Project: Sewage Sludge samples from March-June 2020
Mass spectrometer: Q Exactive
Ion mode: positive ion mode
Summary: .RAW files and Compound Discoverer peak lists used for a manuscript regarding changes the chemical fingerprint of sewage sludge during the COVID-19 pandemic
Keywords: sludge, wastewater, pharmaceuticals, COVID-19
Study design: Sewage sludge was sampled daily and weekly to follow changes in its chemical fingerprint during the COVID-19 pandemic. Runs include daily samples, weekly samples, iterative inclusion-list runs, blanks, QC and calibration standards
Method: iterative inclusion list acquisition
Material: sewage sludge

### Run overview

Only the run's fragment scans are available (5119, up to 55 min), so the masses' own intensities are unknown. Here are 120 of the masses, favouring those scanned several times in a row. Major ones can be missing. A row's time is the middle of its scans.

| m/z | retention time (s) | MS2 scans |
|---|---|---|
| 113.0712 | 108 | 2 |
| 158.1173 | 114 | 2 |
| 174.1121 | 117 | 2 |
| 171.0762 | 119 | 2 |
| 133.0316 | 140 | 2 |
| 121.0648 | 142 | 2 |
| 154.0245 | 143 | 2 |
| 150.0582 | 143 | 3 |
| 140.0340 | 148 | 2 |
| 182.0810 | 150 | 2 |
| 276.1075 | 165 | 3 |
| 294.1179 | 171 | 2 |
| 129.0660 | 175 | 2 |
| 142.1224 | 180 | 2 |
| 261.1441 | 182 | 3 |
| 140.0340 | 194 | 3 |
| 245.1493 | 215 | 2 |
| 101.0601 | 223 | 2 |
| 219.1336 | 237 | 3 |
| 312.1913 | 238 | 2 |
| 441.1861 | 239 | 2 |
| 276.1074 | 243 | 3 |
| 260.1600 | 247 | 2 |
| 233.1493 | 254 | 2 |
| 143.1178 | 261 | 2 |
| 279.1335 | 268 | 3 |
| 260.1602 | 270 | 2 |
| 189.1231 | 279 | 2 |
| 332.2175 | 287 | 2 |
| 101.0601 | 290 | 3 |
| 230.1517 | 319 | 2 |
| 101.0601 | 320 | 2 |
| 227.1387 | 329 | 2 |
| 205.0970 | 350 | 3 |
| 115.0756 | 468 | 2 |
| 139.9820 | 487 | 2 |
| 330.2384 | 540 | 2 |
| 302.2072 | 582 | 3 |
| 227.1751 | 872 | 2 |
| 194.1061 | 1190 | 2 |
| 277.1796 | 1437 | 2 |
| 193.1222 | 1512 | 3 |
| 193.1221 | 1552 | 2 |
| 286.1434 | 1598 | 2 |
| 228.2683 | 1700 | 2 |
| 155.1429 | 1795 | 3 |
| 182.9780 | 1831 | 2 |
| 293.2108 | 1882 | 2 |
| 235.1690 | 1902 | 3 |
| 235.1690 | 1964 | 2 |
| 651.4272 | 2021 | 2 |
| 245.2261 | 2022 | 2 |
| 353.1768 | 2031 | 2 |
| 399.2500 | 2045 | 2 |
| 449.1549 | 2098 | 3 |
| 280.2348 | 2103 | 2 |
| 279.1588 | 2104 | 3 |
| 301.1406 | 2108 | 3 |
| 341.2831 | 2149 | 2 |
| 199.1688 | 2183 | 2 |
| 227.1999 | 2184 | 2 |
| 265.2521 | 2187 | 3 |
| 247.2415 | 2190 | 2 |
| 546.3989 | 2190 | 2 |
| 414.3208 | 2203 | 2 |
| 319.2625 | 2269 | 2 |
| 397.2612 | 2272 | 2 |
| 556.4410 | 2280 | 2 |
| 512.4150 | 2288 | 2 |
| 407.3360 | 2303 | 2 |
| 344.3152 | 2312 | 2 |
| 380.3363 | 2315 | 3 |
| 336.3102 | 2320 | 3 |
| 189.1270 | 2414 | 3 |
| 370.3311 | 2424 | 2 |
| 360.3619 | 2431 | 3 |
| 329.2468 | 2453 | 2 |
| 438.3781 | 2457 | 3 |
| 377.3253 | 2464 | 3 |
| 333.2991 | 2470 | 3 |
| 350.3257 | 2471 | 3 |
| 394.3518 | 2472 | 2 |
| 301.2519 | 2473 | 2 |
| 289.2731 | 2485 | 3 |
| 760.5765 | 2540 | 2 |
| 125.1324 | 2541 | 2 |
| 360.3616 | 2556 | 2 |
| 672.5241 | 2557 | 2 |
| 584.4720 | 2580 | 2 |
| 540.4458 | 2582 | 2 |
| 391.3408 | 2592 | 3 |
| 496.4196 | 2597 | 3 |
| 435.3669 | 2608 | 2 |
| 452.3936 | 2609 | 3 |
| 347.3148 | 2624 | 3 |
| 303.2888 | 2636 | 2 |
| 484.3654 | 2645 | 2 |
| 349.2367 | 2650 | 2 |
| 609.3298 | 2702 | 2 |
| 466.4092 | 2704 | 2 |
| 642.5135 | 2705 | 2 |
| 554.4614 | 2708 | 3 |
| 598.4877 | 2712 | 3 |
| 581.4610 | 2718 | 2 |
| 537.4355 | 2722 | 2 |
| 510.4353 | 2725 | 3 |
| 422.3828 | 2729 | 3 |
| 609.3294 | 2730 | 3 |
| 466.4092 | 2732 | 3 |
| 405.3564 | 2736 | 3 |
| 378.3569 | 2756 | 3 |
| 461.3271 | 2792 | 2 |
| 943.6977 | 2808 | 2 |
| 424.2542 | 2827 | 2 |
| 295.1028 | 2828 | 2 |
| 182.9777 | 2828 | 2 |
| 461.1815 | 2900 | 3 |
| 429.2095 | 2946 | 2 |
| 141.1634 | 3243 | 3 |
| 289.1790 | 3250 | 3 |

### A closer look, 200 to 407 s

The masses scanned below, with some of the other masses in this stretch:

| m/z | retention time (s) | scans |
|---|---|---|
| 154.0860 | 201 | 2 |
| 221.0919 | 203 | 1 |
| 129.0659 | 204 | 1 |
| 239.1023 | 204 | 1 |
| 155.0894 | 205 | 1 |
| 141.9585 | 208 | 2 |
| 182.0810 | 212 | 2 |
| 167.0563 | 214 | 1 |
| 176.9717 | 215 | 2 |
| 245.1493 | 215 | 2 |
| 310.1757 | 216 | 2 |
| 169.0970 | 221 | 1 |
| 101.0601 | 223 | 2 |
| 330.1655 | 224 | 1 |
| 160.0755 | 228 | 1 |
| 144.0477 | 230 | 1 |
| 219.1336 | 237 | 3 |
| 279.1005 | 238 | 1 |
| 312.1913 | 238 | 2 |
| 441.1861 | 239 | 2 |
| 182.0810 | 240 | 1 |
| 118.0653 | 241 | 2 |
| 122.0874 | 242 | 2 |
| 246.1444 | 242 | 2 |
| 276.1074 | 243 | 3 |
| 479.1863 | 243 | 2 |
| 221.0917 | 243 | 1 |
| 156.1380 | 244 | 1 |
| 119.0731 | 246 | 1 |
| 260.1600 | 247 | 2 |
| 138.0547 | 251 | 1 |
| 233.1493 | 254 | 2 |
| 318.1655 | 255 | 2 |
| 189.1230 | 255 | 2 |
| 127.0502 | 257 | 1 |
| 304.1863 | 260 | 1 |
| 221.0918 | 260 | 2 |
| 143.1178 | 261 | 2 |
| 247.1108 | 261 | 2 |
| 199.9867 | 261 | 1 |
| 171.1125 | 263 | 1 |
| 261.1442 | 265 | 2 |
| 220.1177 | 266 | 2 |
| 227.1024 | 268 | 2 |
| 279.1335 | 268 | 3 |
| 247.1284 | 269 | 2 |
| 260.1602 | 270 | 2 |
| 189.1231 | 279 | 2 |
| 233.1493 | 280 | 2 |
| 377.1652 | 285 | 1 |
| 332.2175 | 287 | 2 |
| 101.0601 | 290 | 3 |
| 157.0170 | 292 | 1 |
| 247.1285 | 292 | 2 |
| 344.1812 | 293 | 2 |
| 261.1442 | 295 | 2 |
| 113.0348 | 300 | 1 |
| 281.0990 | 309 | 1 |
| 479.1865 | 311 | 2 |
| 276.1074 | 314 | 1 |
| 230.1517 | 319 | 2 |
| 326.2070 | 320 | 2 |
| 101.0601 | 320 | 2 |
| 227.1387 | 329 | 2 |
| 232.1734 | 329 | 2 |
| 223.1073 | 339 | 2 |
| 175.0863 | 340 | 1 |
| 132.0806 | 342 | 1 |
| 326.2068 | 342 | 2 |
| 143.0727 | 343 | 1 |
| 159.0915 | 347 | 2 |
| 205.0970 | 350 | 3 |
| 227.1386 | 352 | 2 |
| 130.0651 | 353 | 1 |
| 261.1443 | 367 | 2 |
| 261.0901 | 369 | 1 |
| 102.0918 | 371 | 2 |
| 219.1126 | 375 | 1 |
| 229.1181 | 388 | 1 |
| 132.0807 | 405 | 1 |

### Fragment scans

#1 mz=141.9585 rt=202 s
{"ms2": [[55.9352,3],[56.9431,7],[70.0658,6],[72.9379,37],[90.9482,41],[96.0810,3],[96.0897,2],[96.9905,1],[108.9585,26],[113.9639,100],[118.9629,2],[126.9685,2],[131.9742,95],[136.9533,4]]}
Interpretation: Reads as inorganic or metal-containing ion.

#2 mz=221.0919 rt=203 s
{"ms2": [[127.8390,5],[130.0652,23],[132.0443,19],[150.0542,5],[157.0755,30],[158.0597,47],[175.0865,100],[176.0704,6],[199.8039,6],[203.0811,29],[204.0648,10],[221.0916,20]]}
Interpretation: Likely formula C11H12N2O3 ([M+H]+, ion C11H13N2O3+). Likely class: Indoles and derivatives.
Peak formulas, by exact mass:
  221.0916 C11H13N2O3+ (precursor)
  203.0811 C11H11N2O2+ (loss of H2O)
  176.0704 C10H10NO2+ (loss of CH3NO)
  175.0865 C10H11N2O+ (loss of CH2O2)
  158.0597 C10H8NO+ (loss of CH5NO2)
  157.0755 C10H9N2+ (loss of CH2O2 + H2O)
  132.0443 C8H6NO+ (loss of C3H7NO2)
  130.0652 C9H8N+ (loss of C2H5NO3)
Structure candidates for C11H12N2O3 [M+H]+, most likely first:
  Oxindolylalanine, NC(CC1C(=O)Nc2ccccc21)C(=O)O 57%
  O=C(O)C1CC2c3ccccc3NOC2N1 4%
  2-(3-amino-2-oxo-3,4-dihydro-1H-quinolin-4-yl)acetic acid, NC1C(=O)Nc2ccccc2C1CC(=O)O 4%
  O=C(O)C1CC2(O)c3ccccc3NC2N1 3%
  none of these 32%

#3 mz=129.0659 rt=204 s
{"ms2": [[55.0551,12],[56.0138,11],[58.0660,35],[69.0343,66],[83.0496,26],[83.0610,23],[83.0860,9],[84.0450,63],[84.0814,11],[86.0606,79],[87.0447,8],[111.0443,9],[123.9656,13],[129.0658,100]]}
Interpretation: [M+H]+ of C5H8N2O2; best candidate, uncertain: 5,6-dihydro thymine, CC1CNC(=O)NC1=O.
Peak formulas, by exact mass:
  129.0658 C5H9N2O2+ (precursor)
  87.0447 C4H7O2+ (loss of CH2N2)
  86.0606 C4H8NO+ (loss of HNCO)
  84.0450 C4H6NO+ (loss of CH3NO)
  83.0610 C4H7N2+ (loss of CH2O2)
  69.0343 C4H5O+ (loss of CH4N2O)
  58.0660 C3H8N+ (loss of C2HNO2)
  56.0138 C2H2NO+ (loss of C3H7NO)
  55.0551 C4H7+ (loss of CH2N2O2)
Structure candidates, most likely first:
  5,6-dihydro thymine, CC1CNC(=O)NC1=O as [M+H]+ 67%
  beta-Ureidoisobutyric acid, CC(CNC(N)=O)C(=O)O as [M+H-H2O]+ 19%
  none of these 14%

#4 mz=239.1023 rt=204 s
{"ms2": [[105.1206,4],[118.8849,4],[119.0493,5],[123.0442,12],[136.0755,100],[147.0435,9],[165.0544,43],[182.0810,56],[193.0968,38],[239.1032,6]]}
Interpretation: Gly-Tyr, NCC(=O)NC(Cc1ccc(O)cc1)C(=O)O or a close isomer (C11H14N2O4, [M+H]+). Likely class: Carboxylic acids and derivatives.
Peak formulas, by exact mass:
  239.1032 C11H15N2O4+ (precursor)
  193.0968 C10H13N2O2+ (loss of CH2O2)
  182.0810 C9H12NO3+ (loss of C2H3NO)
  165.0544 C9H9O3+ (loss of C2H6N2O)
  147.0435 C9H7O2+ (loss of C2H8N2O2)
  136.0755 C8H10NO+
  123.0442 C7H7O2+
  119.0493 C8H7O+

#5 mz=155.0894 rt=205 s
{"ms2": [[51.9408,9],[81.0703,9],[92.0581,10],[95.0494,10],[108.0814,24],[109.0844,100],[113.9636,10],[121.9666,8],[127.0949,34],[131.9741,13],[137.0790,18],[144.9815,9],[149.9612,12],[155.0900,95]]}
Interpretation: Composition C8H12NO2+; not identified further. What was isolated is the M+1 isotope of that ion.

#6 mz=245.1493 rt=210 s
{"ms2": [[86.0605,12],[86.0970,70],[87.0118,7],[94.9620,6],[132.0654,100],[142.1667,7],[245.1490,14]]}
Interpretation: Likely CC(C)CC(N)C(=O)N1CC(O)CC1C(=O)O or a close isomer (C11H20N2O4, [M+H]+). Likely class: Carboxylic acids and derivatives.
Peak formulas, by exact mass:
  245.1490 C11H21N2O4+ (precursor)
  132.0654 C5H10NO3+
  86.0970 C5H12N+
  86.0605 C4H8NO+

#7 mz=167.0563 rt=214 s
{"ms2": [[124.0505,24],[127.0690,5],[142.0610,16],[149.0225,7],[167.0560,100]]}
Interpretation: Likely formula C6H6N4O2 ([M+H]+, ion C6H7N4O2+).
Peak formulas, by exact mass:
  167.0560 C6H7N4O2+ (precursor)
  124.0505 C5H6N3O+ (loss of HNCO)
Structure candidates for C6H6N4O2 [M+H]+, most likely first:
  3-Methylxanthine, Cn1c(=O)[nH]c(=O)c2[nH]cnc21 44%
  7-methylxanthine, Cn1cnc2nc(O)nc(O)c21 4%
  none of these 52%

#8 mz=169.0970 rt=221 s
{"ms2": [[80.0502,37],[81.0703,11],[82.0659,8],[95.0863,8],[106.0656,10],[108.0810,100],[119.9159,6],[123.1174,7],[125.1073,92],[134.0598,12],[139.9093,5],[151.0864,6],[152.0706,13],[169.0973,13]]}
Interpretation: Composition C8H13N2O2+; not identified further.
Peak formulas, by exact mass:
  169.0973 C8H13N2O2+ (precursor)
  152.0706 C8H10NO2+ (loss of NH3)
  151.0864 C8H11N2O+ (loss of H2O)
  134.0598 C8H8NO+ (loss of H2O + NH3)
  125.1073 C7H13N2+ (loss of CO2)
  108.0810 C7H10N+ (loss of CH3NO2)
  106.0656 C7H8N+ (loss of CH5NO2)
  95.0863 C7H11+ (loss of CH2N2O2)
  82.0659 C5H8N+ (loss of C3H5NO2)
  81.0703 C6H9+ (loss of C2H4N2O2)
  80.0502 C5H6N+ (loss of C3H7NO2)

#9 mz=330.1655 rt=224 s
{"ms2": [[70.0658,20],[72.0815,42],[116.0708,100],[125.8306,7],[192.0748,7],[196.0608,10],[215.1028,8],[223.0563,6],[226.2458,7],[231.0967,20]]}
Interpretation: Tentatively Val-Asp-Pro, CC(C)C(N)C(=O)NC(CC(=O)O)C(=O)N1CCCC1C(=O)O or a related isomer (C14H23N3O6, [M+H]+). Likely class: Carboxylic acids and derivatives.
Peak formulas, by exact mass:
  215.1028 C9H15N2O4+
  196.0608 C9H10NO4+
  116.0708 C5H10NO2+
  72.0815 C4H10N+
  70.0658 C4H8N+
Structure candidates for C14H23N3O6 [M+H]+, most likely first:
  Val-Asp-Pro, CC(C)C(N)C(=O)NC(CC(=O)O)C(=O)N1CCCC1C(=O)O 44%
  none of these 56%

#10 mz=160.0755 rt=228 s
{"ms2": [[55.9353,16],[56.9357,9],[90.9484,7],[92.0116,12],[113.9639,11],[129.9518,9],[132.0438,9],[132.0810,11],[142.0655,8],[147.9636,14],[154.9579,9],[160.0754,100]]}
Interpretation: Likely formula C10H9NO ([M+H]+, ion C10H10NO+).

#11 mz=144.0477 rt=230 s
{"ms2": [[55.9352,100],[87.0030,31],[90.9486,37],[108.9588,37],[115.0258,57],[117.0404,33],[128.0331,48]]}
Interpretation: Ion formula probably C6H10NOS+. Some main peaks are unassigned, so the spectrum may be mixed.

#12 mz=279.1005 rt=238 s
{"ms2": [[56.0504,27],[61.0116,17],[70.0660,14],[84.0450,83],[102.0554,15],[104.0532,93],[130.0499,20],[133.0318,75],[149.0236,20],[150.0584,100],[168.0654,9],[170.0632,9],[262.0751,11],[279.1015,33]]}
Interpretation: Level 2: gamma-Glutamylmethionine | C10H18N2O5S | [M+H]+ | CSCCC(N=C(O)CCC(N)C(=O)O)C(=O)O. Compound class: Carboxylic acids and derivatives.
Peak formulas, by exact mass:
  279.1015 C10H19N2O5S+ (precursor)
  262.0751 C10H16NO5S+ (loss of NH3)
  170.0632 C8H12NOS+
  168.0654 C8H10NO3+
  150.0584 C5H12NO2S+
  133.0318 C5H9O2S+ (piece *C(CCSC)C(=O)O)
  130.0499 C5H8NO3+
  104.0532 C4H10NS+
  102.0554 C4H8NO2+ (piece *CCC(N)C(=O)O)
  84.0450 C4H6NO+
  61.0116 C2H5S+
  56.0504 C3H6N+

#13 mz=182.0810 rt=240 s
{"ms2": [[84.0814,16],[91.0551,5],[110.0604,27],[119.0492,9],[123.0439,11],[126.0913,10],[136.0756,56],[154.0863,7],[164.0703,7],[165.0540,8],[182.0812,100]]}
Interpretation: Likely formula C9H11NO3 ([M+H]+, ion C9H12NO3+).
Peak formulas, by exact mass:
  182.0812 C9H12NO3+ (precursor)
  164.0703 C9H10NO2+ (loss of H2O)
  154.0863 C8H12NO2+ (loss of CO)
  136.0756 C8H10NO+ (loss of CH2O2)
  126.0913 C7H12NO+ (loss of C2O2)
  123.0439 C7H7O2+ (loss of C2H5NO)
  119.0492 C8H7O+ (loss of CH5NO2)
  110.0604 C6H8NO+ (loss of C3H4O2)
  91.0551 C7H7+ (loss of C2H5NO3)
  84.0814 C5H10N+ (loss of C4H2O3)
Structure candidates for C9H11NO3 [M+H]+, most likely first:
  Tyrosine, NC(Cc1ccc(O)cc1)C(=O)O 11%
  (4-aminophenyl) 2-hydroxypropanoate, CC(O)C(=O)Oc1ccc(N)cc1 5%
  none of these 84%

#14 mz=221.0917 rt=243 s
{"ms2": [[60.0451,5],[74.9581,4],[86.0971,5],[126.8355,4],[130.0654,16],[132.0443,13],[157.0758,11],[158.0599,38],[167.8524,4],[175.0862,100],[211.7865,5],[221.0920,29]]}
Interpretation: Likely formula C11H12N2O3 ([M+H]+, ion C11H13N2O3+). Likely class: Indoles and derivatives.
Peak formulas, by exact mass:
  221.0920 C11H13N2O3+ (precursor)
  175.0862 C10H11N2O+ (loss of CH2O2)
  158.0599 C10H8NO+ (loss of CH5NO2)
  157.0758 C10H9N2+ (loss of CH2O2 + H2O)
  132.0443 C8H6NO+ (loss of C3H7NO2)
  130.0654 C9H8N+ (loss of C2H5NO3)
  60.0451 C2H6NO+
Structure candidates for C11H12N2O3 [M+H]+, most likely first:
  Oxindolylalanine, NC(CC1C(=O)Nc2ccccc21)C(=O)O 56%
  O=C(O)C1CC2c3ccccc3NOC2N1 4%
  2-(3-amino-2-oxo-3,4-dihydro-1H-quinolin-4-yl)acetic acid, NC1C(=O)Nc2ccccc2C1CC(=O)O 4%
  O=C(O)C1CC2(O)c3ccccc3NC2N1 3%
  none of these 33%

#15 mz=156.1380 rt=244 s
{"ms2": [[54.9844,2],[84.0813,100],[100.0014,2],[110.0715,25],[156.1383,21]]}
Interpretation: Likely formula C9H17NO ([M+H]+, ion C9H18NO+).
Peak formulas, by exact mass:
  156.1383 C9H18NO+ (precursor)
  84.0813 C5H10N+ (loss of C4H8O)
Structure candidates for C9H17NO [M+H]+, most likely first:
  2,2-dimethyl-3-pyrrolidin-1-ylpropanal, CC(C)(C=O)CN1CCCC1 12%
  1-(piperidin-2-yl)butan-2-one, CCC(=O)CC1CCCCN1 3%
  none of these 85%

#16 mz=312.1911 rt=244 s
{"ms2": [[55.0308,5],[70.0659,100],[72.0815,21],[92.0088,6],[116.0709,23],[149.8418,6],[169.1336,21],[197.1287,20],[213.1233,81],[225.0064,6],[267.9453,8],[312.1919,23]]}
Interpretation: Val-pro-pro, CC(C)C(N)C(=O)N1CCCC1C(=O)N1CCCC1C(=O)O or a close isomer (C15H25N3O4, [M+H]+). Likely class: Polypeptides.
Peak formulas, by exact mass:
  312.1919 C15H26N3O4+ (precursor)
  213.1233 C10H17N2O3+ (loss of C5H9NO)
  197.1287 C10H17N2O2+
  169.1336 C9H17N2O+
  116.0709 C5H10NO2+
  72.0815 C4H10N+
  70.0659 C4H8N+

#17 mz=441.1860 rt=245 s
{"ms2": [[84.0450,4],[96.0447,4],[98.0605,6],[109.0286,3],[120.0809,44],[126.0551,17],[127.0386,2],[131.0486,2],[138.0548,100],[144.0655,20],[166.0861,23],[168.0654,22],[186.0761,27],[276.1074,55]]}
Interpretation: Likely formula C20H28N2O9 ([M+H]+, ion C20H29N2O9+).
Peak formulas, by exact mass:
  186.0761 C8H12NO4+
  168.0654 C8H10NO3+
  166.0861 C9H12NO2+
  144.0655 C6H10NO3+
  138.0548 C7H8NO2+
  126.0551 C6H8NO2+
  120.0809 C8H10N+
  98.0605 C5H8NO+
  96.0447 C5H6NO+
  84.0450 C4H6NO+

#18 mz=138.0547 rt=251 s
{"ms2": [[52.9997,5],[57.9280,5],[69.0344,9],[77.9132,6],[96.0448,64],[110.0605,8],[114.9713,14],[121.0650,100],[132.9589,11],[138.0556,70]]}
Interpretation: Composition C7H8NO2+; not identified further.

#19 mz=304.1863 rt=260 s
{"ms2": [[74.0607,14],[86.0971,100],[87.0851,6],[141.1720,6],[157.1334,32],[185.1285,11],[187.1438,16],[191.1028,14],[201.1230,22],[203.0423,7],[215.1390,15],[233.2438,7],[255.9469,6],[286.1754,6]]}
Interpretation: Likely formula C13H25N3O5 ([M+H]+, ion C13H26N3O5+). Likely class: Polypeptides.
Peak formulas, by exact mass:
  215.1390 C10H19N2O3+ (loss of C3H7NO2)
  201.1230 C9H17N2O3+
  191.1028 C7H15N2O4+
  187.1438 C9H19N2O2+
  185.1285 C9H17N2O2+
  157.1334 C8H17N2O+
  86.0971 C5H12N+
  74.0607 C3H8NO+

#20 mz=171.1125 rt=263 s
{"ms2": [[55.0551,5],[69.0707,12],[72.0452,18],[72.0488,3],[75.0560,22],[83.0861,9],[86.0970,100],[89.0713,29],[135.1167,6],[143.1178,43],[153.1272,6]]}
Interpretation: Composition C8H15N2O2+; not identified further.
Peak formulas, by exact mass:
  143.1178 C7H15N2O+ (loss of CO)
  89.0713 C3H9N2O+ (loss of C5H6O)
  86.0970 C5H12N+ (loss of C3H3NO2)
  83.0861 C6H11+ (loss of C2H4N2O2)
  75.0560 C2H7N2O+ (loss of C6H8O)
  72.0452 C3H6NO+ (loss of C5H9NO)
  69.0707 C5H9+
  55.0551 C4H7+

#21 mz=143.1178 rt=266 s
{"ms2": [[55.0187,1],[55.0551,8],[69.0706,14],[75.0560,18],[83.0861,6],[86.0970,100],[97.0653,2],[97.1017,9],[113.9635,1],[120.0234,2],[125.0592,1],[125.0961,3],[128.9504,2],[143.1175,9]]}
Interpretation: Composition C7H15N2O+; not identified further. Possibly formed in the source.
Peak formulas, by exact mass:
  143.1175 C7H15N2O+ (precursor)
  86.0970 C5H12N+ (loss of C2H3NO)
  83.0861 C6H11+ (loss of CH4N2O)
  75.0560 C2H7N2O+ (loss of C5H8)
  69.0706 C5H9+ (loss of C2H6N2O)
  55.0551 C4H7+ (loss of C3H8N2O)

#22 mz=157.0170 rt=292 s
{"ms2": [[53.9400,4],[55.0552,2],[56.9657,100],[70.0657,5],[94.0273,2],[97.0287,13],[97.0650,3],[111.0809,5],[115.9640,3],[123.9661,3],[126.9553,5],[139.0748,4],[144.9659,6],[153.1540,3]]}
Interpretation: No confident formula. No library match.

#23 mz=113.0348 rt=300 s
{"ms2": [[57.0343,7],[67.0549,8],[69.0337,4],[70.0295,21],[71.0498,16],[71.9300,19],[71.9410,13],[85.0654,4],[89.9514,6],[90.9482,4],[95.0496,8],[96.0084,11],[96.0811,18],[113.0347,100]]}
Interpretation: [M+H]+ of C4H4N2O2, probably Uracil, O=c1cc[nH]c(=O)[nH]1.

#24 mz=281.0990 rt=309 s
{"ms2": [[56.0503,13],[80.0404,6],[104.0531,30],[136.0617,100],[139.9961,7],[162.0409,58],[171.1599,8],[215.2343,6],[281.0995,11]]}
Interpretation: Likely formula C10H12N6O4 ([M+H]+, ion C10H13N6O4+).
Peak formulas, by exact mass:
  281.0995 C10H13N6O4+ (precursor)
  162.0409 C6H4N5O+
  56.0503 C3H6N+
Structure candidates for C10H12N6O4 [M+H]+, most likely first:
  3-hydroxy-2-(7H-purin-6-ylcarbamoylamino)butanoic acid, CC(O)C(NC(=O)Nc1ncnc2nc[nH]c12)C(=O)O 43%
  none of these 57%

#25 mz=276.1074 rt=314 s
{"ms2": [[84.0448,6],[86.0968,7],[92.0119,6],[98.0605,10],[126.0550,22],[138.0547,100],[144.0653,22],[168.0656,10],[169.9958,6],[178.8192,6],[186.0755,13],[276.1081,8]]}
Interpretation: Likely N-Acetylmuramic Acid, CC(=O)NC1C(O)OC(CO)C(O)C1OC(C)C(=O)O or a close isomer (C11H19NO8, [M+H-H2O]+). Likely class: Organooxygen compounds.
Peak formulas, by exact mass:
  276.1081 C11H18NO7+ (precursor)
  168.0656 C8H10NO3+
  144.0653 C6H10NO3+
  138.0547 C7H8NO2+
  126.0550 C6H8NO2+
  98.0605 C5H8NO+
  86.0968 C5H12N+
  84.0448 C4H6NO+
Structure candidates, most likely first:
  N-Acetylmuramic Acid, CC(=O)NC1C(O)OC(CO)C(O)C1OC(C)C(=O)O as [M+H-H2O]+ 38%
  CC(O)=NC1C2OCC(O2)C(O)C1OC(C)C(=O)O as [M+H]+ 13%
  none of these 49%

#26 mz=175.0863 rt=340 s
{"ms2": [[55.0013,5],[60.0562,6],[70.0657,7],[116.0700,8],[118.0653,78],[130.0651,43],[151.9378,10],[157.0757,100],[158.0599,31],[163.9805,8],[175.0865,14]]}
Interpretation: [M+H]+ of C10H10N2O; best candidate, uncertain: 2-amino-1-(1H-indol-3-yl)ethanone, NCC(=O)c1c[nH]c2ccccc12.
Peak formulas, by exact mass:
  175.0865 C10H11N2O+ (precursor)
  158.0599 C10H8NO+ (loss of NH3)
  157.0757 C10H9N2+ (loss of H2O)
  130.0651 C9H8N+ (loss of CH3NO)
  118.0653 C8H8N+ (loss of C2H3NO)
  70.0657 C4H8N+
Structure candidates for C10H10N2O [M+H]+, most likely first:
  2-amino-1-(1H-indol-3-yl)ethanone, NCC(=O)c1c[nH]c2ccccc12 66%
  none of these 34%

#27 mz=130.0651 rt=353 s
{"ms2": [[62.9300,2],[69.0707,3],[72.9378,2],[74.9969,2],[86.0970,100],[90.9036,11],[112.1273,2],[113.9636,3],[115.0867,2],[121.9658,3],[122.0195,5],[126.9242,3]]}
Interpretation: Ion formula probably C9H8N+. Possibly formed in the source. Some main peaks are unassigned, so the spectrum may be mixed.

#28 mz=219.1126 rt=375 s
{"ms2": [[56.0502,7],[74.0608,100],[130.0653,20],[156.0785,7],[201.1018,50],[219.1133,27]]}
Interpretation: [M+H]+ of C12H14N2O2; best candidate, uncertain: 2-(2-hydroxyethylamino)-1-(1H-indol-3-yl)ethanone, O=C(CNCCO)c1c[nH]c2ccccc12.
Peak formulas, by exact mass:
  219.1133 C12H15N2O2+ (precursor)
  201.1018 C12H13N2O+ (loss of H2O)
  130.0653 C9H8N+ (loss of C3H7NO2)
  74.0608 C3H8NO+
  56.0502 C3H6N+
Structure candidates for C12H14N2O2 [M+H]+, most likely first:
  2-(2-hydroxyethylamino)-1-(1H-indol-3-yl)ethanone, O=C(CNCCO)c1c[nH]c2ccccc12 64%
  none of these 36%

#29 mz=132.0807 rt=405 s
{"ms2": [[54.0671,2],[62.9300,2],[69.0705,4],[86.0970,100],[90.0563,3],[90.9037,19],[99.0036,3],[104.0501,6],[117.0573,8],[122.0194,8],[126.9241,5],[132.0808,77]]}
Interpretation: Composition C9H10N+; not identified further. Some main peaks are unassigned, so the spectrum may be mixed.

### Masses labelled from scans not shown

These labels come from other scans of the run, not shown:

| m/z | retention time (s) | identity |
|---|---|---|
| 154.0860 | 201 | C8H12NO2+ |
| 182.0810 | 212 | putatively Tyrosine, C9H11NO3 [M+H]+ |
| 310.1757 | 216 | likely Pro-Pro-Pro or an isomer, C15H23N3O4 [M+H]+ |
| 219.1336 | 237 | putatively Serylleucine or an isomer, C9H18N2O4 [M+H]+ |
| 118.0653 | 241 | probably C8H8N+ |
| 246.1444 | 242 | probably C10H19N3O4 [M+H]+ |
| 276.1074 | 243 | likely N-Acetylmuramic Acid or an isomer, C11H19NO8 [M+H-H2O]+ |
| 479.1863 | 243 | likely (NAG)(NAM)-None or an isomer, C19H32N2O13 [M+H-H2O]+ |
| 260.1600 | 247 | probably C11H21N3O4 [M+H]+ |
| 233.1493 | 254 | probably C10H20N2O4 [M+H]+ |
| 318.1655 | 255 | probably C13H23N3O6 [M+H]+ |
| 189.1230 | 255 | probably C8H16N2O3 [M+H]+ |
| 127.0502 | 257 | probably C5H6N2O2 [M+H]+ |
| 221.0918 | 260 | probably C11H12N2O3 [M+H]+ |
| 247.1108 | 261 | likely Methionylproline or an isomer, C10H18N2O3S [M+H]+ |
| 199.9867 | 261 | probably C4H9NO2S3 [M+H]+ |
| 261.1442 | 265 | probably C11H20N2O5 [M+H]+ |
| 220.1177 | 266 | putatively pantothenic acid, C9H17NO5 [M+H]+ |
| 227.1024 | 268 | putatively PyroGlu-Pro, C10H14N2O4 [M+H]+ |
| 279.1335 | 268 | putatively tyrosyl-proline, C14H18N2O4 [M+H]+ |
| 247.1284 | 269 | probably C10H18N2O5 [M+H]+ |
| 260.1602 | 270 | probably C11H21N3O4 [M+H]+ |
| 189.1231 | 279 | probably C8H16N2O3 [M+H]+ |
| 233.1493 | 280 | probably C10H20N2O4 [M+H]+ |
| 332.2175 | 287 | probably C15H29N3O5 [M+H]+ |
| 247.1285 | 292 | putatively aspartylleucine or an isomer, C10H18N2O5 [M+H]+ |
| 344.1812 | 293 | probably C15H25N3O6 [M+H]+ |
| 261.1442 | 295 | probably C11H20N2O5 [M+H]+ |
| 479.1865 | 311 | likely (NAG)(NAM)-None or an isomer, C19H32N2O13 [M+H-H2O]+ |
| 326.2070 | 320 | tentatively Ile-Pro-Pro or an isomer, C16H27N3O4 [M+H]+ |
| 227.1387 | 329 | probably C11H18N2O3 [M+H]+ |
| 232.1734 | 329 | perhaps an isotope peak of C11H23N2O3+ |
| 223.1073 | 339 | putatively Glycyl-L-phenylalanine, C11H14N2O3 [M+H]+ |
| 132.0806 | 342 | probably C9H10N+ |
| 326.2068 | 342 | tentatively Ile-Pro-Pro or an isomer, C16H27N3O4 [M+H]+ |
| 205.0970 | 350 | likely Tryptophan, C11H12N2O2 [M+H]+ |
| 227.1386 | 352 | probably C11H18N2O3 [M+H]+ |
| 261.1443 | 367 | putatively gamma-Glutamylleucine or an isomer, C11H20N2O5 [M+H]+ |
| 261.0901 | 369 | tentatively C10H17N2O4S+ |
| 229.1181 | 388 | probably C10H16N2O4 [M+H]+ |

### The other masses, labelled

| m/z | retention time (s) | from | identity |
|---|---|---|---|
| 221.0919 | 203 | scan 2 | probably C11H12N2O3 [M+H]+ |
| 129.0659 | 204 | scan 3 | tentatively 5,6-dihydro thymine, C5H8N2O2 [M+H]+ |
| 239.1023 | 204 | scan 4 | Gly-Tyr or an isomer, C11H14N2O4 [M+H]+ |
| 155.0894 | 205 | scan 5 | perhaps an isotope peak of C8H12NO2+ |
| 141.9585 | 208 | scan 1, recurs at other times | probably an inorganic or metal-containing ion (perhaps background, or a peak's tail) |
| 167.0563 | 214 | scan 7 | probably C6H6N4O2 [M+H]+ |
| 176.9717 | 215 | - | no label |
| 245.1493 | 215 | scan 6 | likely CC(C)CC(N)C(=O)N1CC(O)CC1C(=O)O or an isomer, C11H20N2O4 [M+H]+ |
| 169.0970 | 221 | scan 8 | C8H13N2O2+ |
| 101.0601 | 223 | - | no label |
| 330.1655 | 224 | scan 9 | tentatively Val-Asp-Pro or an isomer, C14H23N3O6 [M+H]+ |
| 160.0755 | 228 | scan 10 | probably C10H9NO [M+H]+ |
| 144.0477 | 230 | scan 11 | tentatively C6H10NOS+ (the spectrum may be mixed) |
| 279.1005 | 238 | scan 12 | putatively gamma-Glutamylmethionine, C10H18N2O5S [M+H]+ |
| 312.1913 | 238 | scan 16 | Val-pro-pro or an isomer, C15H25N3O4 [M+H]+ |
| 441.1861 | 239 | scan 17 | probably C20H28N2O9 [M+H]+ |
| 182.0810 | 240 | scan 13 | probably C9H11NO3 [M+H]+ |
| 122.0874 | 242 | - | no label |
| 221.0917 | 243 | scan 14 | probably C11H12N2O3 [M+H]+ |
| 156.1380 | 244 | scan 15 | probably C9H17NO [M+H]+ |
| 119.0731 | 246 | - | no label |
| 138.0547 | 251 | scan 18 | probably C7H8NO2+ |
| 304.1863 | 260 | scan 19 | probably C13H25N3O5 [M+H]+ |
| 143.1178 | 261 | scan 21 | C7H15N2O+ |
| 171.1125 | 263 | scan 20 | C8H15N2O2+ |
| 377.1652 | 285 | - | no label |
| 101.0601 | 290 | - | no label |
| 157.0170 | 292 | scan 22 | no label |
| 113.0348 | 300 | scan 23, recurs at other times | likely Uracil, C4H4N2O2 [M+H]+ (perhaps background, or a peak's tail) |
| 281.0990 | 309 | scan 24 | probably C10H12N6O4 [M+H]+ |
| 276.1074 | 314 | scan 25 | likely N-Acetylmuramic Acid or an isomer, C11H19NO8 [M+H-H2O]+ |
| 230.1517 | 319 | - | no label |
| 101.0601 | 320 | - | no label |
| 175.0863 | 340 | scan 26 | tentatively 2-amino-1-(1H-indol-3-yl)ethanone, C10H10N2O [M+H]+ |
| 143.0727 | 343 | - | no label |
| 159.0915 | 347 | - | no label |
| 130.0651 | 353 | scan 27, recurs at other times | tentatively C9H8N+ (the spectrum may be mixed) (perhaps background, or a peak's tail) |
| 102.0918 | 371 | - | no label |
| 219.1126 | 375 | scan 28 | tentatively 2-(2-hydroxyethylamino)-1-(1H-indol-3-yl)ethanone, C12H14N2O2 [M+H]+ |
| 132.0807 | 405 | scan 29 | probably C9H10N+ (the spectrum may be mixed) |